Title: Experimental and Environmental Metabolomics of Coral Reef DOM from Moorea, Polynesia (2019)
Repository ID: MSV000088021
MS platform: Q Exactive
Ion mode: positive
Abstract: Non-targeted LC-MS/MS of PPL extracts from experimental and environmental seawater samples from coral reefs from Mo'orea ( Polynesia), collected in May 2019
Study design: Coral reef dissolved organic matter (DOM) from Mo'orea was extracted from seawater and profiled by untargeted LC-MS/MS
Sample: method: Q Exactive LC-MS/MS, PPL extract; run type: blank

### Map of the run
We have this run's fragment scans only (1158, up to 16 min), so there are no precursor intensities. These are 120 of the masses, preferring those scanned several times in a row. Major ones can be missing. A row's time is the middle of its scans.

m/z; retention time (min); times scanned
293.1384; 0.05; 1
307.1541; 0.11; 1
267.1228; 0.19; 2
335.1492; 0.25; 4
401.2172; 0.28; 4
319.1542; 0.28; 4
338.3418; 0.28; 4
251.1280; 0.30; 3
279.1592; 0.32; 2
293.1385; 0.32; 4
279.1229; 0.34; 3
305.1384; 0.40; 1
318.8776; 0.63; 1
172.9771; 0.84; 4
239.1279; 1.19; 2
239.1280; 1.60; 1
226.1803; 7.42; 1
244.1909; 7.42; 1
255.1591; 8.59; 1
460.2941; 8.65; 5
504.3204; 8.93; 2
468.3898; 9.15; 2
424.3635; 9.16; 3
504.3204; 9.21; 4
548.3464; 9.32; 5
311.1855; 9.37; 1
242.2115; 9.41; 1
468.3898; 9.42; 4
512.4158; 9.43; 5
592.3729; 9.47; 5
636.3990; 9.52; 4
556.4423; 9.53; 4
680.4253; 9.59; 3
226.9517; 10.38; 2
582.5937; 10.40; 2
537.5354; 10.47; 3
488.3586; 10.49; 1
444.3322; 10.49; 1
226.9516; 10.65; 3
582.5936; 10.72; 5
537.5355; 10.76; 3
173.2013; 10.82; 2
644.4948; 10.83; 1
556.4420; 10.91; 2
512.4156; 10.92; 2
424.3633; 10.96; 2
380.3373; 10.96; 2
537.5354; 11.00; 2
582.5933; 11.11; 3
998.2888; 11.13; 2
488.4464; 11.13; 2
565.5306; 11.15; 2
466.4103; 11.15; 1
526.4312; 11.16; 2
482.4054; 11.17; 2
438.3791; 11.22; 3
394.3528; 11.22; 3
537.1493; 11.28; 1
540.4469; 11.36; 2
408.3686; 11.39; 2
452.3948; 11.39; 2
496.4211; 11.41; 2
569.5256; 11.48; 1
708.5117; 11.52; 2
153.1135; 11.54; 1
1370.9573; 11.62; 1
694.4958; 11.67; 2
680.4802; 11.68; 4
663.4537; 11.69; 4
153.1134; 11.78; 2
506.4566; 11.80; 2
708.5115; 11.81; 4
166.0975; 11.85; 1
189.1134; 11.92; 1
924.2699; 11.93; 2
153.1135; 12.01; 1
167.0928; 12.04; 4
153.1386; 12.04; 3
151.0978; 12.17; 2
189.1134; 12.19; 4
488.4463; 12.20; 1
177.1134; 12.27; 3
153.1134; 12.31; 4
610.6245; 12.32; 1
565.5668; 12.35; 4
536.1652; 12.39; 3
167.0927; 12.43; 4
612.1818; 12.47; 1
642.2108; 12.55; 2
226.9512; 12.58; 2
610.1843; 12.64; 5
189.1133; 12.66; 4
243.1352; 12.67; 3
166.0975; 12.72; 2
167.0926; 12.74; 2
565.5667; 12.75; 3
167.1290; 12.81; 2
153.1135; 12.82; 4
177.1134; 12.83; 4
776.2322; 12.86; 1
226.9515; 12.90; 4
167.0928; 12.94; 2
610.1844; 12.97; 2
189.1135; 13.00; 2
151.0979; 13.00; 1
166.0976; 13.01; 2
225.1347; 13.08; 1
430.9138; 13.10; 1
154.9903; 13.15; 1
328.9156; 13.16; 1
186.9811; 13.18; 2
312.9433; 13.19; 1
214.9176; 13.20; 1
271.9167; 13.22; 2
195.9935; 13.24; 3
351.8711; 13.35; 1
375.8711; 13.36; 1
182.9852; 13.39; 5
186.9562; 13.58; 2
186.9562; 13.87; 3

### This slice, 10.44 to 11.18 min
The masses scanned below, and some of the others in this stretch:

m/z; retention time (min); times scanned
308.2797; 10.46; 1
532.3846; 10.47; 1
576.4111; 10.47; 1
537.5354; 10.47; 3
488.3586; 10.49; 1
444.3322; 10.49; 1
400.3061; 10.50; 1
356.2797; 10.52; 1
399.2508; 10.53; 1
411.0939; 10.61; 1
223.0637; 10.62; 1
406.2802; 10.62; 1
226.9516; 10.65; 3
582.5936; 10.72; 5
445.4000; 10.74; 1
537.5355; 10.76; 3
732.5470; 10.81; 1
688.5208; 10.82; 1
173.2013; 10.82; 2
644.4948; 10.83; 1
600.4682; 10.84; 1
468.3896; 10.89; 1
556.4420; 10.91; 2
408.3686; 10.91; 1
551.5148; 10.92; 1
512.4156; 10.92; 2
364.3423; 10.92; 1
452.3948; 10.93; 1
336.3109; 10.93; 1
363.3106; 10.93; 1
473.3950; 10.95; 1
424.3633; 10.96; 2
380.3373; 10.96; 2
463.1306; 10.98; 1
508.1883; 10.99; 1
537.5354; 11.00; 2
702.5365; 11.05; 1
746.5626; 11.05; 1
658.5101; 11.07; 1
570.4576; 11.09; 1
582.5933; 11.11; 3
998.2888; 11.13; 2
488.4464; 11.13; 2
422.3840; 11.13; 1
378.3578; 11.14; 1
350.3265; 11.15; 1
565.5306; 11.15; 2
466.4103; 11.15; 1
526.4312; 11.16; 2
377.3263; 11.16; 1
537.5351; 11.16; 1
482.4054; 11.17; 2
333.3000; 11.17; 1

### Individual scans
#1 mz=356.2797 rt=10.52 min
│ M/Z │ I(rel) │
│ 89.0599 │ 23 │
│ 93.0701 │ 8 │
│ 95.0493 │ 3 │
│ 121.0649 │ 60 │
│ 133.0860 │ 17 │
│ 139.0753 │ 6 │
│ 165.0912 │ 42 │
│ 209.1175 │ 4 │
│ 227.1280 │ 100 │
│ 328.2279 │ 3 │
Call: Tentatively CC(C)(C)CC(C)(C)c1ccc(OCCOCCOCCO)cc1 (C20H34O4, [M+NH4]+). Confidence 0.63. Likely class: Benzene and substituted derivatives.
Assigned peaks: 227.1280 C12H19O4+; 165.0912 C10H13O2+; 139.0753 C8H11O2+; 121.0649 C8H9O+; 93.0701 C7H9+
Chance of each structure for C20H34O4 [M+NH4]+: CC(C)(C)CC(C)(C)c1ccc(OCCOCCOCCO)cc1 (63%); CCCCCC(C)(C)c1ccc(OCCOCCOCCO)cc1 (6%); other (31%)

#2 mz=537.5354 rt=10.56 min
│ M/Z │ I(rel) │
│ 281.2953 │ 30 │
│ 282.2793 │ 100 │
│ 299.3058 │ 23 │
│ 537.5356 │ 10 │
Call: Likely N-[2-(hexadecanoylamino)ethyl]hexadecanamide, CCCCCCCCCCCCCCCC(=O)NCCNC(=O)CCCCCCCCCCCCCCC or a close isomer (C34H68N2O2, [M+H]+). Confidence 0.73. Likely class: Fatty Acyls.
Assigned peaks: 537.5356 precursor; 299.3058 C18H39N2O+; 282.2793 C18H36NO+; 281.2953 C18H37N2+

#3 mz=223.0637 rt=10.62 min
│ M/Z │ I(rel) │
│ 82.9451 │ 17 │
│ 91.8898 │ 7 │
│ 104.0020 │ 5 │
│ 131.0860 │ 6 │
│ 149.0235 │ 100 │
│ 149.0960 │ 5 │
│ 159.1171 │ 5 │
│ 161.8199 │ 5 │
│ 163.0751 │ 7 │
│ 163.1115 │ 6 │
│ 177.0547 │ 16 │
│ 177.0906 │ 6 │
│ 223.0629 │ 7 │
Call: Small ions: 131.0860 C10H11+.

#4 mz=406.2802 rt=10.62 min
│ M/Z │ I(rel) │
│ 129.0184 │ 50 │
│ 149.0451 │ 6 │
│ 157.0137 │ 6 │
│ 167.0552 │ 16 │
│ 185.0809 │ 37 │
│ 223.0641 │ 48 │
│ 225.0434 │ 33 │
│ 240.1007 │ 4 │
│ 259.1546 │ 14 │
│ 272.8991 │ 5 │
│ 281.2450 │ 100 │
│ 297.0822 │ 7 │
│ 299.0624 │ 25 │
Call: Reads as siloxane background ion. Confidence 0.95.

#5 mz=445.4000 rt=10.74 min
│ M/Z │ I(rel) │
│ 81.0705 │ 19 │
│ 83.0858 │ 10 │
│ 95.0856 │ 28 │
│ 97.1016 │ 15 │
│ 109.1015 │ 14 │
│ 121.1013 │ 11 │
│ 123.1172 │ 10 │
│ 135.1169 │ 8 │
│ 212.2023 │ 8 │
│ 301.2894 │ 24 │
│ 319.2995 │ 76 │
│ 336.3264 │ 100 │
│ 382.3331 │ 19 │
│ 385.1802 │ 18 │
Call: Best ion formula, uncertain: C25H53N2O4+. Another ion of the same compound would help confirm this. Confidence 0.76.
Assigned peaks: 382.3331 C23H44NO3+; 336.3264 C22H42NO+; 319.2995 C22H39O+; 301.2894 C22H37+; 135.1169 C10H15+; 123.1172 C9H15+; 121.1013 C9H13+; 109.1015 C8H13+; 97.1016 C7H13+; 95.0856 C7H11+; 83.0858 C6H11+; 81.0705 C6H9+

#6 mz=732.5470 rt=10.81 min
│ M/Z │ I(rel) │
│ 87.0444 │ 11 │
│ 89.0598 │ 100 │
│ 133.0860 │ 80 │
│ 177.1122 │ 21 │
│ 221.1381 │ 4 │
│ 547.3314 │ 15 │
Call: Tentatively CCCCCCCCCCCCOCCOCCOCCOCCOCCOCCOCCOCCOCCOCCOCCOCCO or a related isomer (C36H74O13, [M+NH4]+). Confidence 0.58. Likely class: Organooxygen compounds.
Assigned peaks: 547.3314 C24H51O13+; 177.1122 C8H17O4+; 133.0860 C6H13O3+; 89.0598 C4H9O2+; 87.0444 C4H7O2+

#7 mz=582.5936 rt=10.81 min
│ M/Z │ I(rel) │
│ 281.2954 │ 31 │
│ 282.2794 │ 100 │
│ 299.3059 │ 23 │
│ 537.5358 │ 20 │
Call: Ion C36H76N3O2+, likely [M+NH4]+ of C36H72N2O2; structure open. Confidence 0.76.
Assigned peaks: 537.5358 C34H69N2O2+; 299.3059 C18H39N2O+; 282.2794 C18H36NO+; 281.2954 C18H37N2+
Chance of each structure for C36H72N2O2 [M+NH4]+: N-[2-(hexadecanoylamino)ethyl]octadecanamide, CCCCCCCCCCCCCCCCCC(=O)NCCNC(=O)CCCCCCCCCCCCCCC (62%); other (38%)

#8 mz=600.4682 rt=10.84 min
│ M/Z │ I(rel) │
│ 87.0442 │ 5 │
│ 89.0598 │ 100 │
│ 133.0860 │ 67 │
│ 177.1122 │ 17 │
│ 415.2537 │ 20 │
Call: Likely Polidocanol, CCCCCCCCCCCCOCCOCCOCCOCCOCCOCCOCCOCCOCCO or a close isomer (C30H62O10, [M+NH4]+). Confidence 0.86. Likely class: Organooxygen compounds.
Assigned peaks: 415.2537 C18H39O10+; 177.1122 C8H17O4+; 133.0860 C6H13O3+; 89.0598 C4H9O2+; 87.0442 C4H7O2+

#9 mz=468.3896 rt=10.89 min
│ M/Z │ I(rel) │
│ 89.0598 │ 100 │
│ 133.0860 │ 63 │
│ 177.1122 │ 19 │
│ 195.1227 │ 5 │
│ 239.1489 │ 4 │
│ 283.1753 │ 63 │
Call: Ion C24H54NO7+, likely [M+NH4]+ of C24H50O7; structure open. Confidence 0.84. Likely class: Organooxygen compounds.
Assigned peaks: 283.1753 C12H27O7+; 195.1227 C8H19O5+
Chance of each structure for C24H50O7 [M+NH4]+: Hexaethylene glycol monododecyl ether, CCCCCCCCCCCCOCCOCCOCCOCCOCCOCCO (38%); CCCCCCCCCCC(C)OCCOCCOCCOCCOCCOCCO (in silico) (5%); other (57%)

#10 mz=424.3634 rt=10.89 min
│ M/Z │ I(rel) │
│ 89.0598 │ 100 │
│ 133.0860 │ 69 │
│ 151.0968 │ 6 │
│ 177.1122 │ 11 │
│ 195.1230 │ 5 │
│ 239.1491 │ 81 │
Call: Likely Laureth-5, CCCCCCCCCCCCOCCOCCOCCOCCOCCO or a close isomer (C22H46O6, [M+NH4]+). Confidence 0.78. Likely class: Organooxygen compounds.
Assigned peaks: 239.1491 C10H23O6+; 195.1230 C8H19O5+; 151.0968 C6H15O4+
Chance of each structure for C22H46O6 [M+NH4]+: Laureth-5, CCCCCCCCCCCCOCCOCCOCCOCCOCCO (49%); CCCCCCCCCCC(C)OCCOCCOCCOCCOCCO (17%); CCCCCCCCCC(CC)OCCOCCOCCOCCOCCO (9%); CCCCCCCC(CCCC)OCCOCCOCCOCCOCCO (4%); other (21%)

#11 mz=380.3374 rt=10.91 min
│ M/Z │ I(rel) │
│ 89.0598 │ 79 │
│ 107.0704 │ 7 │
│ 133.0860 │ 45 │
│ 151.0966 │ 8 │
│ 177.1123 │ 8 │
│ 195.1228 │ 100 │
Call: Tentatively 3,6,9,12-Tetraoxatetracosan-1-ol, CCCCCCCCCCCCOCCOCCOCCOCCO or a related isomer (C20H42O5, [M+NH4]+). Confidence 0.69. Likely class: Organooxygen compounds.
Assigned peaks: 195.1228 C8H19O5+; 151.0966 C6H15O4+; 107.0704 C4H11O3+

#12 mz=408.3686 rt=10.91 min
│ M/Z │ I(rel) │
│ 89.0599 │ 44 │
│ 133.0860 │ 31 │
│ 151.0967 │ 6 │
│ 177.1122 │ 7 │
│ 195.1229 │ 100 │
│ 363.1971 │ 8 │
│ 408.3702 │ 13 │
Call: Ion C22H50NO5+, likely [M+NH4]+ of C22H46O5; structure open. Confidence 0.84. Likely class: Organooxygen compounds.
Assigned peaks: 408.3702 precursor; 195.1229 C8H19O5+; 151.0967 C6H15O4+
Chance of each structure for C22H46O5 [M+NH4]+: 2-[2-[2-(2-tetradecoxyethoxy)ethoxy]ethoxy]ethanol, CCCCCCCCCCCCCCOCCOCCOCCOCCO (30%); CCCCCCCCCCCCC(C)OCCOCCOCCOCCO (in silico) (3%); other (67%)

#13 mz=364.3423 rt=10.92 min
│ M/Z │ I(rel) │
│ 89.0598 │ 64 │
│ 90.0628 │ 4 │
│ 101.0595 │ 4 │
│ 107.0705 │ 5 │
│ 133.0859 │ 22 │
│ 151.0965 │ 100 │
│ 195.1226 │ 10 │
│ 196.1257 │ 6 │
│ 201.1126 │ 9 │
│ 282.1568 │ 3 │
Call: Tentatively 2-[2-(2-tetradecoxyethoxy)ethoxy]ethanol, CCCCCCCCCCCCCCOCCOCCOCCO or a related isomer (C20H42O4, [M+NH4]+). Confidence 0.50. Likely class: Organooxygen compounds.
Assigned peaks: 151.0965 C6H15O4+; 107.0705 C4H11O3+

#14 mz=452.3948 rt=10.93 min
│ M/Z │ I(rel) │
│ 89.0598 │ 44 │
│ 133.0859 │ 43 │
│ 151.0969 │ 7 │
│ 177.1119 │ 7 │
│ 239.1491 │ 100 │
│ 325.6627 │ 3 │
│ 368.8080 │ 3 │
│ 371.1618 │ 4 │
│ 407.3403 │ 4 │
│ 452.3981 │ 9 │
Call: Likely CCCCCCCCCCCCCCOCCOCCOCCOCCOCCO or a close isomer (C24H50O6, [M+NH4]+). Confidence 0.73. Likely class: Organooxygen compounds.
Assigned peaks: 452.3981 precursor; 239.1491 C10H23O6+; 151.0969 C6H15O4+

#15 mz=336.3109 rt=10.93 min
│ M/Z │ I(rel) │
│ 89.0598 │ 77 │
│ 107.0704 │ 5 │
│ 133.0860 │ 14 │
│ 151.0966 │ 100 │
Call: Likely Triethylene Glycol Monododecyl Ether, CCCCCCCCCCCCOCCOCCOCCO or a close isomer (C18H38O4, [M+NH4]+). Confidence 0.71. Likely class: Organooxygen compounds.
Assigned peaks: 151.0966 C6H15O4+; 107.0704 C4H11O3+

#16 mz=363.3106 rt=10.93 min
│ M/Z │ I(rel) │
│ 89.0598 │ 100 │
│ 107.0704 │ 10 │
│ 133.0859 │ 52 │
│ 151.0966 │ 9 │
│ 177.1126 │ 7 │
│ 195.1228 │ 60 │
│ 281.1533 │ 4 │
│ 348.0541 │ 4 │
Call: Appears at about the same time as scan 11, and together they fit one molecule, C20H42O5, as [M+NH4]+ there and [M+H]+ here. Tentatively 3,6,9,12-Tetraoxatetracosan-1-ol, CCCCCCCCCCCCOCCOCCOCCOCCO or a related isomer (C20H42O5, [M+H]+). Confidence 0.50. Likely class: Organooxygen compounds.
Assigned peaks: 195.1228 C8H19O5+; 151.0966 C6H15O4+; 107.0704 C4H11O3+

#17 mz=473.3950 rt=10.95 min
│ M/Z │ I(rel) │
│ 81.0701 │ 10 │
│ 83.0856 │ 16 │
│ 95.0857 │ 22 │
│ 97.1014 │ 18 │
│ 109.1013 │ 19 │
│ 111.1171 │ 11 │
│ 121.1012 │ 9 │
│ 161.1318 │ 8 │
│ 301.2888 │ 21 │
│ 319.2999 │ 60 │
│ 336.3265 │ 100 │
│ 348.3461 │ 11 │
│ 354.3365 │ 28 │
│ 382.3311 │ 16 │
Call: Best ion formula, uncertain: C26H53N2O5+. Another ion of the same compound would help confirm this. Confidence 0.56.
Assigned peaks: 382.3311 C23H44NO3+; 354.3365 C22H44NO2+; 336.3265 C22H42NO+; 161.1318 C12H17+; 121.1012 C9H13+; 111.1171 C8H15+; 109.1013 C8H13+; 97.1014 C7H13+; 95.0857 C7H11+; 83.0856 C6H11+; 81.0701 C6H9+

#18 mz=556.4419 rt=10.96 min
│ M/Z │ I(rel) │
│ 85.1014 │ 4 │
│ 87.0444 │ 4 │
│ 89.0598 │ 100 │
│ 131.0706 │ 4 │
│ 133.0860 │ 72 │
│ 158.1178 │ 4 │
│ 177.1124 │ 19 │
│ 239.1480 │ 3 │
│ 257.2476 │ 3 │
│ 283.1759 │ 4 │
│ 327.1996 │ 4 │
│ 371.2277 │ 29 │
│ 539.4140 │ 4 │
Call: Likely Octaethylene glycol monododecyl ether, CCCCCCCCCCCCOCCOCCOCCOCCOCCOCCOCCOCCO or a close isomer (C28H58O9, [M+NH4]+). Confidence 0.73. Likely class: Organooxygen compounds.
Assigned peaks: 371.2277 C16H35O9+; 283.1759 C12H27O7+; 177.1124 C8H17O4+; 158.1178 C8H16NO2+; 133.0860 C6H13O3+; 89.0598 C4H9O2+; 85.1014 C6H13+

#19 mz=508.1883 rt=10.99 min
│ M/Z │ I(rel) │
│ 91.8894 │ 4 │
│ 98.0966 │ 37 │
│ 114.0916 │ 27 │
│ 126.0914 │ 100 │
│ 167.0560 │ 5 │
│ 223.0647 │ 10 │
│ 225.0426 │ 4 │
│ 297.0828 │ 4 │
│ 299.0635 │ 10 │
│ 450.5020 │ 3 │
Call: Reads as siloxane background ion. This scan alone may not settle the call. Confidence 0.93.

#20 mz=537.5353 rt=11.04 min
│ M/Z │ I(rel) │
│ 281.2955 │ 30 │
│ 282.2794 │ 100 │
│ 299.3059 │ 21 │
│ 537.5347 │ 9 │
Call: Likely N-[2-(hexadecanoylamino)ethyl]hexadecanamide, CCCCCCCCCCCCCCCC(=O)NCCNC(=O)CCCCCCCCCCCCCCC or a close isomer (C34H68N2O2, [M+H]+). Confidence 0.73. Likely class: Fatty Acyls.
Assigned peaks: 537.5347 precursor; 299.3059 C18H39N2O+; 282.2794 C18H36NO+; 281.2955 C18H37N2+

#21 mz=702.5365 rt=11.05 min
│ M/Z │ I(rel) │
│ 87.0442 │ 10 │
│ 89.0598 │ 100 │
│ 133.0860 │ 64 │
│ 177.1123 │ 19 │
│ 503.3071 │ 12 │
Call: Best ion formula, uncertain: C35H76NO12+. Confidence 0.58.
Assigned peaks: 503.3071 C22H47O12+; 177.1123 C8H17O4+; 133.0860 C6H13O3+; 89.0598 C4H9O2+; 87.0442 C4H7O2+
Chance of each structure for C35H72O12 [M+NH4]+: CCCCCCCCCCCCCOCCOCCOCCOCCOCCOCCOCCOCCOCCOCCOCCO (41%); other (59%)

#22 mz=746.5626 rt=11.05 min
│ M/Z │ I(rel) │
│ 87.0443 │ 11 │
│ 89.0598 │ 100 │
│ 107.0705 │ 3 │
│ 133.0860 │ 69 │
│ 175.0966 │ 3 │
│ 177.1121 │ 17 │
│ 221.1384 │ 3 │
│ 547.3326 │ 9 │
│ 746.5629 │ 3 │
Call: Best ion formula, uncertain: C37H80NO13+. Confidence 0.66. Likely class: Organooxygen compounds.
Assigned peaks: 746.5629 precursor; 547.3326 C24H51O13+; 177.1121 C8H17O4+; 133.0860 C6H13O3+; 89.0598 C4H9O2+; 87.0443 C4H7O2+
Chance of each structure for C37H76O13 [M+NH4]+: CCCCCCCCCCCCCOCCOCCOCCOCCOCCOCCOCCOCCOCCOCCOCCOCCO (16%); CCCCCCCCCCCC(C)OCCOCCOCCOCCOCCOCCOCCOCCOCCOCCOCCOCCO (in silico) (6%); other (78%)

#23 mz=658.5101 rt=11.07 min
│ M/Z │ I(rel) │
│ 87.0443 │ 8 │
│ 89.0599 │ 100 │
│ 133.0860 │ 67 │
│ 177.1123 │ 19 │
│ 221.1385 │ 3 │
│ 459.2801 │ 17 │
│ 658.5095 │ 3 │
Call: Ion C33H72NO11+, likely [M+NH4]+ of C33H68O11; structure open. Confidence 0.78. Likely class: Organooxygen compounds.
Assigned peaks: 658.5095 precursor; 459.2801 C20H43O11+; 177.1123 C8H17O4+; 133.0860 C6H13O3+; 89.0599 C4H9O2+; 87.0443 C4H7O2+
Chance of each structure for C33H68O11 [M+NH4]+: C13-Alcohol-10-ethoxylate, CCCCCCCCCCCCCOCCOCCOCCOCCOCCOCCOCCOCCOCCOCCO (23%); CCCCCCCCCCCC(C)OCCOCCOCCOCCOCCOCCOCCOCCOCCOCCO (20%); CC(C)CCCCCCCCCCOCCOCCOCCOCCOCCOCCOCCOCCOCCOCCO (5%); other (52%)

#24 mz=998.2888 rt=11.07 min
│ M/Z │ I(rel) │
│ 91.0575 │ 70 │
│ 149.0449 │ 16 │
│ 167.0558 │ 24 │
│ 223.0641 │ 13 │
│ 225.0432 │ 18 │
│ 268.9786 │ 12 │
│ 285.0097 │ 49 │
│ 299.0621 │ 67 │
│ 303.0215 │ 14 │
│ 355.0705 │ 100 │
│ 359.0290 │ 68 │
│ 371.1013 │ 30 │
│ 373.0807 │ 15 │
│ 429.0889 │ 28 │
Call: Reads as siloxane background ion. Confidence 0.95.

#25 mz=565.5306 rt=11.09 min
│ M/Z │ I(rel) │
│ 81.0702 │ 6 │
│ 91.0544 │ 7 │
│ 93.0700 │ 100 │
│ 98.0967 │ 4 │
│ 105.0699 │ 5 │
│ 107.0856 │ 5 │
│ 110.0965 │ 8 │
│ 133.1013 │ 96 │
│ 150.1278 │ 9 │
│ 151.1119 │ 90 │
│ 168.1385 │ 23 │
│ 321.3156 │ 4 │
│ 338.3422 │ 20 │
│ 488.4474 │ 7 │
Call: Formula candidates: C35H69N2O3+, score 0.73. If right, neutral C35H68N2O3, [M+H]+. Under C35H69N2O3+: peaks explained: 488.4474 C32H58NO2+, 338.3422 C22H44NO+, 321.3156 C22H41O+, 168.1385 C10H18NO+, 151.1119 C10H15O+, 150.1278 C10H16N+, 133.1013 C10H13+, 110.0965 C7H12N+, 107.0856 C8H11+, 105.0699 C8H9+, 98.0967 C6H12N+, 93.0700 C7H9+, 91.0544 C7H7+, 81.0702 C6H9+.

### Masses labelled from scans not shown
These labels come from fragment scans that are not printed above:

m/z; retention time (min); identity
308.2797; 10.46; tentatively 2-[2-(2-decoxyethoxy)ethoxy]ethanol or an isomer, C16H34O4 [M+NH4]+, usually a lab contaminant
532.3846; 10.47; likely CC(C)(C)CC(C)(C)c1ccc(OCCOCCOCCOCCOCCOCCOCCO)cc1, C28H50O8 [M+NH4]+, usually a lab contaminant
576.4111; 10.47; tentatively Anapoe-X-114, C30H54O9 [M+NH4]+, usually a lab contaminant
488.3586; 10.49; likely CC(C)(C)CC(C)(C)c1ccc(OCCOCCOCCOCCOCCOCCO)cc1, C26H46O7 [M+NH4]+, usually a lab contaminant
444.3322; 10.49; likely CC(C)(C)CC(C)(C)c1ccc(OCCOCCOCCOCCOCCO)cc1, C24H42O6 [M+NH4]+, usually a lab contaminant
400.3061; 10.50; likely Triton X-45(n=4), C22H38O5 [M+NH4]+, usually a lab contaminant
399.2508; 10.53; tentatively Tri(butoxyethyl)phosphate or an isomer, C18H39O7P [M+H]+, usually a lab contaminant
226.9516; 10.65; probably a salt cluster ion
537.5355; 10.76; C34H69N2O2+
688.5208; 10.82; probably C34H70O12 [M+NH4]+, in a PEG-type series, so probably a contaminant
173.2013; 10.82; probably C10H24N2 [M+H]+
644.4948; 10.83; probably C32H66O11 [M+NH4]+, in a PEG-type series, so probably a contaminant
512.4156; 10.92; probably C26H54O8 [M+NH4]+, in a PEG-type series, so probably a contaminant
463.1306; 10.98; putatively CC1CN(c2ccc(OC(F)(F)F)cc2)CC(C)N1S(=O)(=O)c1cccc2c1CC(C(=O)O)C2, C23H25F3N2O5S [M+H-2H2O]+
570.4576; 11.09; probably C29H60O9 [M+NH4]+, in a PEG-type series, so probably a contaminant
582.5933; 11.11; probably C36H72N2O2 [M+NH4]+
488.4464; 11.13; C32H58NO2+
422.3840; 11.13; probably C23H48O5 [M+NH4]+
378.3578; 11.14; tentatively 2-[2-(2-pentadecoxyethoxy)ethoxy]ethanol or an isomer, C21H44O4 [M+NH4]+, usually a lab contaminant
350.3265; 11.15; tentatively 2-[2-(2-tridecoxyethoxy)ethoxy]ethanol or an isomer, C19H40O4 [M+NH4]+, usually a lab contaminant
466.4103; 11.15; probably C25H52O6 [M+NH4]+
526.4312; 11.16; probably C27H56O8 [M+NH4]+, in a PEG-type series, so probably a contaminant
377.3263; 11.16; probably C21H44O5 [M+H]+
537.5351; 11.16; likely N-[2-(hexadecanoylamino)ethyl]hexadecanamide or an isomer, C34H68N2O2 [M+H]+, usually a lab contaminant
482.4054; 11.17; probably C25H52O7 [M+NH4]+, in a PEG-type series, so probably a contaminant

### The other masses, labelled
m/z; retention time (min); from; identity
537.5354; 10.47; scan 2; likely N-[2-(hexadecanoylamino)ethyl]hexadecanamide or an isomer, C34H68N2O2 [M+H]+, usually a lab contaminant
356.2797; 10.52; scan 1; tentatively CC(C)(C)CC(C)(C)c1ccc(OCCOCCOCCO)cc1, C20H34O4 [M+NH4]+, usually a lab contaminant
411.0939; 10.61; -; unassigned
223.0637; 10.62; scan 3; unassigned
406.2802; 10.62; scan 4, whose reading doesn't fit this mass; unassigned
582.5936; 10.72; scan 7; probably C36H72N2O2 [M+NH4]+
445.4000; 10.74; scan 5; tentatively C25H53N2O4+
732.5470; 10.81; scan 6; tentatively CCCCCCCCCCCCOCCOCCOCCOCCOCCOCCOCCOCCOCCOCCOCCOCCO or an isomer, C36H74O13 [M+NH4]+, usually a lab contaminant
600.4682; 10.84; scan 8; likely Polidocanol or an isomer, C30H62O10 [M+NH4]+, usually a lab contaminant
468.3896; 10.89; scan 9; probably C24H50O7 [M+NH4]+, in a PEG-type series, so probably a contaminant
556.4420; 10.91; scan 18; likely Octaethylene glycol monododecyl ether or an isomer, C28H58O9 [M+NH4]+, usually a lab contaminant
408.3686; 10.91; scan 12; probably C22H46O5 [M+NH4]+, in a PEG-type series, so probably a contaminant
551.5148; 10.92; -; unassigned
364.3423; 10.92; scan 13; tentatively 2-[2-(2-tetradecoxyethoxy)ethoxy]ethanol or an isomer, C20H42O4 [M+NH4]+, usually a lab contaminant
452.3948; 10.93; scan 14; likely CCCCCCCCCCCCCCOCCOCCOCCOCCOCCO or an isomer, C24H50O6 [M+NH4]+, usually a lab contaminant
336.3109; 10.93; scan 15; likely Triethylene Glycol Monododecyl Ether or an isomer, C18H38O4 [M+NH4]+, usually a lab contaminant
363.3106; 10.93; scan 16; tentatively 3,6,9,12-Tetraoxatetracosan-1-ol or an isomer, C20H42O5 [M+H]+, usually a lab contaminant
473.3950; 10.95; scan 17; tentatively C26H53N2O5+
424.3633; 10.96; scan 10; likely Laureth-5 or an isomer, C22H46O6 [M+NH4]+, usually a lab contaminant
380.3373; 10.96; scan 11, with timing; probably [M+NH4]+ of the molecule that gives 363.3106 (tentatively 3,6,9,12-Tetraoxatetracosan-1-ol or an isomer), usually a lab contaminant
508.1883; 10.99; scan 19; probably a siloxane background ion
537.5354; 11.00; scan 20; likely N-[2-(hexadecanoylamino)ethyl]hexadecanamide or an isomer, C34H68N2O2 [M+H]+, usually a lab contaminant
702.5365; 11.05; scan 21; tentatively C35H76NO12+
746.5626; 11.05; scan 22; tentatively C37H80NO13+
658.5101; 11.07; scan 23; probably C33H68O11 [M+NH4]+
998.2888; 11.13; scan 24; probably a siloxane background ion
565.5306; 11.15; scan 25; unassigned
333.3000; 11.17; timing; probably [M+H]+ of the molecule that gives 350.3265 (tentatively 2-[2-(2-tridecoxyethoxy)ethoxy]ethanol or an isomer), usually a lab contaminant

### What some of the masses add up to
- At 10.93 min, 2 masses probably come from one molecule, tentatively 3,6,9,12-Tetraoxatetracosan-1-ol or an isomer (C20H42O5), usually a lab contaminant: 363.3106 [M+H]+ and 380.3373 [M+NH4]+.
- At 11.15 min, 2 masses probably come from one molecule, tentatively 2-[2-(2-tridecoxyethoxy)ethoxy]ethanol or an isomer (C19H40O4), usually a lab contaminant: 350.3265 [M+NH4]+ and 333.3000 [M+H]+.